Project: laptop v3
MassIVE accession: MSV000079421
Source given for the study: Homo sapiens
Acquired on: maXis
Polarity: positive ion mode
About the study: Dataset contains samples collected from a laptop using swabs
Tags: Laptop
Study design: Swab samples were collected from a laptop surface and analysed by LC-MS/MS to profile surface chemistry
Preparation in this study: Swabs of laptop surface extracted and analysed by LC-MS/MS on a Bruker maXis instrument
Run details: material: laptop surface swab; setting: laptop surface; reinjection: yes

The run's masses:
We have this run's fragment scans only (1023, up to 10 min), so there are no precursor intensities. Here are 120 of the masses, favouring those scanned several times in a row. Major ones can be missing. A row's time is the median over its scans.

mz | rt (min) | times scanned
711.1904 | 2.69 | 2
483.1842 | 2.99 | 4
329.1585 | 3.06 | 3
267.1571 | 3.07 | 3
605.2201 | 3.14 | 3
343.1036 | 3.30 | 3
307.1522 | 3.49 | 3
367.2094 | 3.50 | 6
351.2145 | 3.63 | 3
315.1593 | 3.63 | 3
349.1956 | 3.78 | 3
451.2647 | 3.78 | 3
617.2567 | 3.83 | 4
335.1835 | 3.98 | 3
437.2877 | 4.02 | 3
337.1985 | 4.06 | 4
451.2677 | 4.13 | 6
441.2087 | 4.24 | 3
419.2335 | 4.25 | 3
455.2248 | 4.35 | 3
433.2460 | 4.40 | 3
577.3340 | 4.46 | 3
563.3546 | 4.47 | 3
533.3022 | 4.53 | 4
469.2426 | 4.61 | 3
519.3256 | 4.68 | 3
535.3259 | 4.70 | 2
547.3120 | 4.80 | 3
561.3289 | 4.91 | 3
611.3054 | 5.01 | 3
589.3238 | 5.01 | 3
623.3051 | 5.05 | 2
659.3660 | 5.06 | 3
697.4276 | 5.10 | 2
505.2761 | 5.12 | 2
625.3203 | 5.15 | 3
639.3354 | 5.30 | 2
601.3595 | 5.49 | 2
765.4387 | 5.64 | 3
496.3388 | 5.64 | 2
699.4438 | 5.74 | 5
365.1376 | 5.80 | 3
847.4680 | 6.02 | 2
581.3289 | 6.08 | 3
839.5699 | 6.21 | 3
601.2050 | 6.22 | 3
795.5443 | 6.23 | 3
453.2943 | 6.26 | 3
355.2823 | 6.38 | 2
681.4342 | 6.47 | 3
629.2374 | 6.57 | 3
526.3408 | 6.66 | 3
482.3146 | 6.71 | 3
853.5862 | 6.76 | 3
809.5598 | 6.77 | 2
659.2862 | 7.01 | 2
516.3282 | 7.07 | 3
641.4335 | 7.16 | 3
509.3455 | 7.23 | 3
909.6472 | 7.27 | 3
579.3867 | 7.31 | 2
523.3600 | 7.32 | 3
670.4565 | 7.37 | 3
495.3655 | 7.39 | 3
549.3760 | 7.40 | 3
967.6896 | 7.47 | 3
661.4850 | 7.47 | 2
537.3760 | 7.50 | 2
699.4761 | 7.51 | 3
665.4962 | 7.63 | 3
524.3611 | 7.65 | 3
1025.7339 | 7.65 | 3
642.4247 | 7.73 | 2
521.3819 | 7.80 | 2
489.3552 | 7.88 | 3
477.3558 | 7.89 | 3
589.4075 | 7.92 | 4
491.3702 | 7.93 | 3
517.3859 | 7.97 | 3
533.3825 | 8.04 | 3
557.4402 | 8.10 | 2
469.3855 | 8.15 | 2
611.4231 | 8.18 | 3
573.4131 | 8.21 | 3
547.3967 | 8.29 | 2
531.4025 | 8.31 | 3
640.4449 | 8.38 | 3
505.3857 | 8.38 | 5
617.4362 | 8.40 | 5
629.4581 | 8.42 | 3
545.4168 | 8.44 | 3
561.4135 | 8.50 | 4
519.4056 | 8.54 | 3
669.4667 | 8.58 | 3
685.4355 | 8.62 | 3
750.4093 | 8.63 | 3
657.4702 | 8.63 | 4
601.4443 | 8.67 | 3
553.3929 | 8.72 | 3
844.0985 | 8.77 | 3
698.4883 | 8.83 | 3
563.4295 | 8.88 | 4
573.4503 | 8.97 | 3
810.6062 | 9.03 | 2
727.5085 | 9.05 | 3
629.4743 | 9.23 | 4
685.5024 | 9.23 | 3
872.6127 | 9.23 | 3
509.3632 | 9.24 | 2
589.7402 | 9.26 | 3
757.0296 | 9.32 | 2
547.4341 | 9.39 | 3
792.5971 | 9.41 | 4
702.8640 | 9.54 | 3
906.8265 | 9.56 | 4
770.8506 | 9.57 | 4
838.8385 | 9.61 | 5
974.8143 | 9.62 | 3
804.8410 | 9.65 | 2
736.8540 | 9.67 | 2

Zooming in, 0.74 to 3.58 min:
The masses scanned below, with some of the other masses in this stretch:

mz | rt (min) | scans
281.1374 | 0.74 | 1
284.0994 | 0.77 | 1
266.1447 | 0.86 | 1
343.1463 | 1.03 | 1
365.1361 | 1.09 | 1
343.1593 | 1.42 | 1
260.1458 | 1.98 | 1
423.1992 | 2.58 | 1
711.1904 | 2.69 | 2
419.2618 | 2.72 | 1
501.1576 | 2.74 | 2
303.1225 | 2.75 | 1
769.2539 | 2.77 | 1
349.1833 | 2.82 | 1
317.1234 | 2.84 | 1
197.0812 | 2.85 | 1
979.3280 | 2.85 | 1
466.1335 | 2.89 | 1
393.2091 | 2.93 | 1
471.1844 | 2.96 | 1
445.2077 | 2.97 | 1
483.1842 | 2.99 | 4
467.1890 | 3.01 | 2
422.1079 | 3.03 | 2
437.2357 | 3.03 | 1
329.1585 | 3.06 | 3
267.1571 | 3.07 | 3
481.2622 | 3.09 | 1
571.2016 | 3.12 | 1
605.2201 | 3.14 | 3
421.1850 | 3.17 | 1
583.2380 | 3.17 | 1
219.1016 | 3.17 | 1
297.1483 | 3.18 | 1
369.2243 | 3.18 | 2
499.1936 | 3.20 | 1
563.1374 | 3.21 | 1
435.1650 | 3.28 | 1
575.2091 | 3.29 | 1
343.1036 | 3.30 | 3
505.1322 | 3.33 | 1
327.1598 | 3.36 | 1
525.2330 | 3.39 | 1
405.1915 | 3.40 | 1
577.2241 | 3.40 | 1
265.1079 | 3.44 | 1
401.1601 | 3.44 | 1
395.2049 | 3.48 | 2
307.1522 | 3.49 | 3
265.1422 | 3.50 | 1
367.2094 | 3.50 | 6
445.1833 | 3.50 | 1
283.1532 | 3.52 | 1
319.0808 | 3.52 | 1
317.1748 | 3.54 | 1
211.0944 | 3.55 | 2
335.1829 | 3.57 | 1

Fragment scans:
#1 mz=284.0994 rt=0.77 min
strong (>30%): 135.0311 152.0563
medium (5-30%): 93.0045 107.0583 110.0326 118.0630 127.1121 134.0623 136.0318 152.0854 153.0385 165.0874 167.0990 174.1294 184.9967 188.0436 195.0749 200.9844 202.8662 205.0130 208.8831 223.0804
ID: Ion C10H14N5O5+, likely [M+H]+ of C10H13N5O5; structure open. Class: Purine nucleosides.
Structure candidates for C10H13N5O5 [M+H]+, most likely first: Guanosine, Nc1nc2c(ncn2C2OC(CO)C(O)C2O)c(=O)[nH]1, p=0.13 | Crotonoside, Nc1nc(O)nc2c1ncn2C1OC(CO)C(O)C1O, p=0.06 | other, p=0.81
Assigned peaks: 152.0563 C5H6N5O+

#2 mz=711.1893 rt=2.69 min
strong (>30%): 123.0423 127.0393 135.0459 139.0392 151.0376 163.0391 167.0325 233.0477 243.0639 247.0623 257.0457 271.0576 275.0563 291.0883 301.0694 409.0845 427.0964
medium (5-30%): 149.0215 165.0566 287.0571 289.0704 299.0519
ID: Best ion formula, uncertain: C35H35O16+. A better scan would help confirm this.
Assigned peaks: 127.0393 C6H7O3+ | 139.0392 C7H7O3+ | 163.0391 C9H7O3+ | 243.0639 C14H11O4+ | 257.0457 C14H9O5+ | 275.0563 C14H11O6+ | 289.0704 C15H13O6+ | 301.0694 C16H13O6+ | 409.0845 C11H21O16+

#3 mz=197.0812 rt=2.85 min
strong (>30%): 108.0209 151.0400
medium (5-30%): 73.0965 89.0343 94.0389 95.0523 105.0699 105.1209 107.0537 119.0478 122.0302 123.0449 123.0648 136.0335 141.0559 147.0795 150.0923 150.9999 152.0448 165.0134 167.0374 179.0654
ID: Ion C10H13O4+, likely [M+H]+ of C10H12O4; structure open.

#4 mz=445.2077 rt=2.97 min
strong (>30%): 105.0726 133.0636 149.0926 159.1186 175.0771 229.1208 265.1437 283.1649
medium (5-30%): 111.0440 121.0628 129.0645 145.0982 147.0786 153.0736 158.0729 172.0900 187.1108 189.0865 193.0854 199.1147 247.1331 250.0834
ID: Likely dihydrophaseic acid 4-O-glucoside, CC(C=CC1(O)C2(C)COC1(C)CC(OC1OC(CO)C(O)C(O)C1O)C2)=CC(=O)O or a close isomer (C21H32O10, [M+H]+). Much of the strong signal is not assigned to this ion.

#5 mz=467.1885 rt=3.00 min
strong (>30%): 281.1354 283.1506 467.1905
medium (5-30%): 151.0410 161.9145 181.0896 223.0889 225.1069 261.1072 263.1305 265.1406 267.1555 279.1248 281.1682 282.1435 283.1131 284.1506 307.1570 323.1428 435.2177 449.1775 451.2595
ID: Comes out with scan 4, and together they fit one molecule, C21H32O10, as [M+H]+ there and [M+Na]+ here. So this ion is probably C21H32NaO10+.

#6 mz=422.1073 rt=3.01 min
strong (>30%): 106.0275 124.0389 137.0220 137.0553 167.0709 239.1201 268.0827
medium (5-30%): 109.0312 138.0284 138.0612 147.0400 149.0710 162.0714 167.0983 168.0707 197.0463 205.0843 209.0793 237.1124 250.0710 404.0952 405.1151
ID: Neutral losses: H2O to 404.0952. No formula scored well. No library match.

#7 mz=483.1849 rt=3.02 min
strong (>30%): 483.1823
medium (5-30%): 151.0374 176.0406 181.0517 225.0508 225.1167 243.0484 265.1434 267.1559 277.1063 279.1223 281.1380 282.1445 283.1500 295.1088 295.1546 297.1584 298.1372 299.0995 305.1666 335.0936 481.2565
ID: No formula scored well. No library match.

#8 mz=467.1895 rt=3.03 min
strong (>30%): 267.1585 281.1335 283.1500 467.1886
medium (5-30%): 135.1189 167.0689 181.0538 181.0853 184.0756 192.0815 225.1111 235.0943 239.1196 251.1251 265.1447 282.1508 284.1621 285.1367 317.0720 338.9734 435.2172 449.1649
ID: Appears at about the same time as scan 4, and together they fit one molecule, C21H32O10, as [M+H]+ there and [M+Na]+ here. The ion is then C21H32NaO10+.

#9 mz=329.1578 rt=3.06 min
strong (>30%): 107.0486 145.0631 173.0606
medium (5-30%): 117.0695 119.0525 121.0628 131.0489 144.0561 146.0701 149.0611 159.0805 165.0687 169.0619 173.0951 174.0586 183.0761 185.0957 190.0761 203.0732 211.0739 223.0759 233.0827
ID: Ion C16H25O7+, likely [M+H]+ of C16H24O7; structure open.
Assigned peaks: 107.0486 C7H7O+ | 117.0695 C9H9+ | 131.0489 C9H7O+ | 144.0561 C10H8O+• | 159.0805 C11H11O+ | 165.0687 C13H9+ | 173.0606 C11H9O2+ | 173.0951 C12H13O+ | 185.0957 C13H13O+ | 211.0739 C14H11O2+

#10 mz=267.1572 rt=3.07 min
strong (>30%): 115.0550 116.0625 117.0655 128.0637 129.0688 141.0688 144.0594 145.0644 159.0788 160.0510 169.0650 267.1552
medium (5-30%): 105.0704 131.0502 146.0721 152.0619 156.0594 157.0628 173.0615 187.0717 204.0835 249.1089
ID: Best ion formula, uncertain: C15H23O4+. A better scan would help confirm this.

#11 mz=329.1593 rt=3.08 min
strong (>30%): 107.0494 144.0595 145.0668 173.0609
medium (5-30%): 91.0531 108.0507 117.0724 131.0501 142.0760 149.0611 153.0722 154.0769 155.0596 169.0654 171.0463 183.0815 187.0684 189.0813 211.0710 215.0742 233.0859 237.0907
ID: Ion C16H25O7+, likely [M+H]+ of C16H24O7; structure open. Much of the strong signal is not assigned to this ion.

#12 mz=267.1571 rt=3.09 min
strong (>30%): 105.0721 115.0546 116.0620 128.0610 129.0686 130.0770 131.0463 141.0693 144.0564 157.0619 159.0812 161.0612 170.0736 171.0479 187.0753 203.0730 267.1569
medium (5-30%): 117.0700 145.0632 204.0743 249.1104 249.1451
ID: Ion C13H24NaO4+, likely [M+Na]+ of C13H24O4; structure open.

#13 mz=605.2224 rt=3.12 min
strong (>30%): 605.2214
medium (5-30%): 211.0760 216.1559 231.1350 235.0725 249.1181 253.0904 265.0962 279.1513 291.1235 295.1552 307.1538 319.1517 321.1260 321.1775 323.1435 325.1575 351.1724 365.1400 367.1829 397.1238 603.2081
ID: [M+Na]+ of C28H38O13; a weak lead is Lyoniresinol 9'-glucoside, COc1cc(C2c3c(cc(OC)c(O)c3OC)CC(CO)C2COC2OC(CO)C(O)C(O)C2O)cc(OC)c1O or something close to it. A better scan would help confirm this.
Assigned peaks: 211.0760 C14H11O2+ | 231.1350 C13H20NaO2+ | 235.0725 C14H12NaO2+ | 253.0904 C9H17O8+ | 291.1235 C16H19O5+ | 295.1552 C16H23O5+ | 307.1538 C17H23O5+ | 323.1435 C24H19O+ | 351.1724 C26H23O+ | 365.1400 C13H26NaO10+ | 397.1238 C20H22NaO7+ | 605.2214 C28H38NaO13+ precursor

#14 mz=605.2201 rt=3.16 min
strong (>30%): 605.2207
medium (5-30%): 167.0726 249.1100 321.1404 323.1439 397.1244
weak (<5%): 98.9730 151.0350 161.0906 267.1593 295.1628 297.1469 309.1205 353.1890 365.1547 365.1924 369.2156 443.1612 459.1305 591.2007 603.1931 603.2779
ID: Composition C28H38NaO13+; not identified further. A better scan would help confirm this.

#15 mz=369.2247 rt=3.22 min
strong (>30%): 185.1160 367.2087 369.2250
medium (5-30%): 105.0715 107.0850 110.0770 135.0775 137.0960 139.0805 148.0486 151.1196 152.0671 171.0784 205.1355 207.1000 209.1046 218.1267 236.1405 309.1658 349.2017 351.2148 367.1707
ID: Possibly a dimer of the ion at 185.1160. Neutral losses: H2O to 351.2148. By mass alone: 107.0850 C8H11+. No formula scored well. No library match.

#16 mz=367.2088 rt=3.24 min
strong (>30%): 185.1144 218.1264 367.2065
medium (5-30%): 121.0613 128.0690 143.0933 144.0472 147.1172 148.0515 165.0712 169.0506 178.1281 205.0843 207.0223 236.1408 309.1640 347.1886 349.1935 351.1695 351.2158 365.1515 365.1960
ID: Best ion formula, uncertain: C18H32NaO6+. The call may need more than this one scan.

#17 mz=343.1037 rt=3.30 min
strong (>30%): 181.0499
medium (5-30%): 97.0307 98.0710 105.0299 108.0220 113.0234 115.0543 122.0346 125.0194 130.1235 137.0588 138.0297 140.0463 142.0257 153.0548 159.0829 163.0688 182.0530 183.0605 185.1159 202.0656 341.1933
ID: Composition C15H19O9+; not identified further. A better scan would help confirm this.
Assigned peaks: 113.0234 C5H5O3+ | 115.0543 C9H7+ | 137.0588 C8H9O2+ | 140.0463 C7H8O3+• | 153.0548 C8H9O3+ | 181.0499 C9H9O4+

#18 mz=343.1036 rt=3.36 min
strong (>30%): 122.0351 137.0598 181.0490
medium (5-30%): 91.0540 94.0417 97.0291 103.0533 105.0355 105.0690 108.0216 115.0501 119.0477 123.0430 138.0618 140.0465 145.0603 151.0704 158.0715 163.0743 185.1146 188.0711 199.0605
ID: Best ion formula, uncertain: C15H19O9+. A better scan would help confirm this.
Structure candidates for C15H20O10 [M+H-H2O]+, most likely first: COc1cc(C(=O)OCC2OC(O)C(O)C(O)C2O)cc(OC)c1O, p=0.27 | Benzoic acid + 1O, 2MeO, O-Hex, COc1cc(C(=O)OC2OC(CO)C(O)C(O)C2O)cc(OC)c1O, p=0.04 | COc1cc(C(=O)OCC(O)C(O)C(O)C(O)C=O)cc(OC)c1O (in silico), p=0.03 | other, p=0.66
Assigned peaks: 91.0540 C7H7+ | 94.0417 C6H6O+• | 97.0291 C5H5O2+ | 103.0533 C8H7+ | 105.0690 C8H9+ | 123.0430 C7H7O2+ | 137.0598 C8H9O2+ | 140.0465 C7H8O3+• | 163.0743 C10H11O2+ | 181.0490 C9H9O4+ | 199.0605 C9H11O5+

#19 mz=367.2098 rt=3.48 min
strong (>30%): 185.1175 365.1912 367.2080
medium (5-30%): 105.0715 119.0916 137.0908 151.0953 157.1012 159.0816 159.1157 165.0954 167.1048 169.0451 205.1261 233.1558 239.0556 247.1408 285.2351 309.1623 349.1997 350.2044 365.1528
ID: Best ion formula, uncertain: C18H32NaO6+. A better scan would help confirm this.

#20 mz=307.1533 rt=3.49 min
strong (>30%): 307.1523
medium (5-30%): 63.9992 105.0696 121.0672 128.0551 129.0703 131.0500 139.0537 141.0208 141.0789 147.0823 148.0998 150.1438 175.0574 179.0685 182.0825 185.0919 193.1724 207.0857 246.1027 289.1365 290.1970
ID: Best ion formula, uncertain: C17H23O5+. Much of the strong signal is not assigned to this ion.

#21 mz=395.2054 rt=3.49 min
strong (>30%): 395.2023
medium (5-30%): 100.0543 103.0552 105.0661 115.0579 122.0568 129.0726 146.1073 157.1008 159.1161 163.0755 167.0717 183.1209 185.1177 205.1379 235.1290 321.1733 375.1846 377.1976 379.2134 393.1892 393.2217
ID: Best ion formula, uncertain: C19H32NaO7+. This ion alone may not settle the call.

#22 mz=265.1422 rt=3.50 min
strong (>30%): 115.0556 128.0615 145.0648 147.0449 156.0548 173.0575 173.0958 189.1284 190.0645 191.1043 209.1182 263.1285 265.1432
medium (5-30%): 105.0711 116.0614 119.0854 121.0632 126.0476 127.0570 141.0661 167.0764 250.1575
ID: Best ion formula, uncertain: C15H21O4+. Much of the strong signal is not assigned to this ion.

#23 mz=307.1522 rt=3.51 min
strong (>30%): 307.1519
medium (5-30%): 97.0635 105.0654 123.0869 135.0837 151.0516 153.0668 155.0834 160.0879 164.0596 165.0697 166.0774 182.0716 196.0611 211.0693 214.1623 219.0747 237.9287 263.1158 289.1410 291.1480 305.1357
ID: Best ion formula, uncertain: C17H23O5+. A better scan would help confirm this.

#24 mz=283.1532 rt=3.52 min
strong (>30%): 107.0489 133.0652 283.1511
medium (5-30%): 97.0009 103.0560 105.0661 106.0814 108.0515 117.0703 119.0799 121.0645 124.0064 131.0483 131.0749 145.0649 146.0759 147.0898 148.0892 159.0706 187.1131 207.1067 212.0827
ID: Ion C15H23O5+, likely [M+H]+ of C15H22O5; structure open. Much of the strong signal is not assigned to this ion.

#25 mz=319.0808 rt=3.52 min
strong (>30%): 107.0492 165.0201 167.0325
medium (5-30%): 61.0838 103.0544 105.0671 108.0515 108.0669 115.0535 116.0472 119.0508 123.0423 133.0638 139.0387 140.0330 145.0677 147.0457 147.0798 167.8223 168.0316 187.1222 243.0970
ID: Best ion formula, uncertain: C16H15O7+. A better scan would help confirm this.
Assigned peaks: 103.0544 C8H7+ | 107.0492 C7H7O+ | 115.0535 C9H7+ | 133.0638 C9H9O+ | 139.0387 C7H7O3+ | 147.0798 C10H11O+

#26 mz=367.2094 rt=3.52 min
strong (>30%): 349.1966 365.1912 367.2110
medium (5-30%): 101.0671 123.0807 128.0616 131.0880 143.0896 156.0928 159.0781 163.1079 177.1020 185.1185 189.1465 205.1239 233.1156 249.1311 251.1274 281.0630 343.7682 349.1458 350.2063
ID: Best ion formula, uncertain: C18H32NaO6+. A better scan would help confirm this.

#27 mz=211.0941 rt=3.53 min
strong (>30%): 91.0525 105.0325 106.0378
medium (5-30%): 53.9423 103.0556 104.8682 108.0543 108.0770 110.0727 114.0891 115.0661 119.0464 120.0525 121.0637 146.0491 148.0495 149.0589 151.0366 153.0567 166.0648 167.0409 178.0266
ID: Best ion formula, uncertain: C9H16NaO4+. The call may need more than this one scan.

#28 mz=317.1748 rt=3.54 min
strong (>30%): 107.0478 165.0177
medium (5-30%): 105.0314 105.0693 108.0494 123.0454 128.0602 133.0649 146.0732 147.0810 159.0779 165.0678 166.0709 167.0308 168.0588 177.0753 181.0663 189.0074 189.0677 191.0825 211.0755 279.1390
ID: Ion C19H25O4+, likely [M+H]+ of C19H24O4; structure open.

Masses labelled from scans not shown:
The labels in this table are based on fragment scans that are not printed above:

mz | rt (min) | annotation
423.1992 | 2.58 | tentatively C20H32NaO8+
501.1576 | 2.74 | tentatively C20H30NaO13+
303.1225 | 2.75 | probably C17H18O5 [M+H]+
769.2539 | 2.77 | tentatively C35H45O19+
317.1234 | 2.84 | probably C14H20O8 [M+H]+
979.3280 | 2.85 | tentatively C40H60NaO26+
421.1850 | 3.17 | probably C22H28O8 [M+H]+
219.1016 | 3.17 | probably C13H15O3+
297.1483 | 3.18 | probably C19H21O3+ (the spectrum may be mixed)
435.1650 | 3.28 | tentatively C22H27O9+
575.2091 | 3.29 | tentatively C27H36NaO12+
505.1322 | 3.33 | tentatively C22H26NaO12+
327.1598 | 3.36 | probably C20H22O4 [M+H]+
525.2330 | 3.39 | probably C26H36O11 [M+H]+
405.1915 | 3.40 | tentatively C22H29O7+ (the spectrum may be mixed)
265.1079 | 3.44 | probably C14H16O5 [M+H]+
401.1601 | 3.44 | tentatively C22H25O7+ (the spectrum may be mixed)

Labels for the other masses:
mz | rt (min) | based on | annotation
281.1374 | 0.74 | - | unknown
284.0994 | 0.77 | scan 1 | probably C10H13N5O5 [M+H]+
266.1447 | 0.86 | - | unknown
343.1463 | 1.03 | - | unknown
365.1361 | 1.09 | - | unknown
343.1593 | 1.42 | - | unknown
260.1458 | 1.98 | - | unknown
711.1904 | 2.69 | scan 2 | tentatively C35H35O16+
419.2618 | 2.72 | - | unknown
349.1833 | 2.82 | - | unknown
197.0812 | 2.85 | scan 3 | probably C10H12O4 [M+H]+
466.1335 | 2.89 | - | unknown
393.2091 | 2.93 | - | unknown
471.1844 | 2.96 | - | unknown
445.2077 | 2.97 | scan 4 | likely dihydrophaseic acid 4-O-glucoside or an isomer, C21H32O10 [M+H]+ (the spectrum may be mixed)
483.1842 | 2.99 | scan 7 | unknown
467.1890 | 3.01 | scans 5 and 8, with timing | probably [M+Na]+ of the molecule that gives 445.2077 (likely dihydrophaseic acid 4-O-glucoside or an isomer)
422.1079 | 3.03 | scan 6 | unknown
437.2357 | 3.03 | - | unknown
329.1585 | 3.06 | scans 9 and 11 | probably C16H24O7 [M+H]+
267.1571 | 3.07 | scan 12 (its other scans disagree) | probably C13H24O4 [M+Na]+
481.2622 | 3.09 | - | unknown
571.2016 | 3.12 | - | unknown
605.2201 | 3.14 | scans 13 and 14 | tentatively Lyoniresinol 9'-glucoside or an isomer, C28H38O13 [M+Na]+
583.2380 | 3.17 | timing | probably [M+H]+ of the molecule that gives 605.2201 (tentatively Lyoniresinol 9'-glucoside or an isomer)
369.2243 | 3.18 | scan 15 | unknown
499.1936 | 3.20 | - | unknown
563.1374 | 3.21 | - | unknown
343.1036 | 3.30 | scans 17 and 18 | probably C15H19O9+
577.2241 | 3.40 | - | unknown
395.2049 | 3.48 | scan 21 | tentatively C19H32NaO7+
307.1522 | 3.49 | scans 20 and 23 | tentatively C17H23O5+ (the spectrum may be mixed)
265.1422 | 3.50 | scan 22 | tentatively C15H21O4+ (the spectrum may be mixed)
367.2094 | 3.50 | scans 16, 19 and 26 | tentatively C18H32NaO6+
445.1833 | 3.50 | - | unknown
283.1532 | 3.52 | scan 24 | probably C15H22O5 [M+H]+ (the spectrum may be mixed)
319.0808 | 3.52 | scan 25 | tentatively C16H15O7+
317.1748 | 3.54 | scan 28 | probably C19H24O4 [M+H]+
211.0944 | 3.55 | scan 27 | tentatively C9H16NaO4+
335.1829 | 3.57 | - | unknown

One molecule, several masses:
- At 2.97 min, 2 masses probably come from one molecule, likely dihydrophaseic acid 4-O-glucoside or an isomer (C21H32O10): 445.2077 [M+H]+ and 467.1890 [M+Na]+.
- At 3.14 min, 2 masses probably come from one molecule, tentatively Lyoniresinol 9'-glucoside or an isomer (C28H38O13): 605.2201 [M+Na]+ and 583.2380 [M+H]+.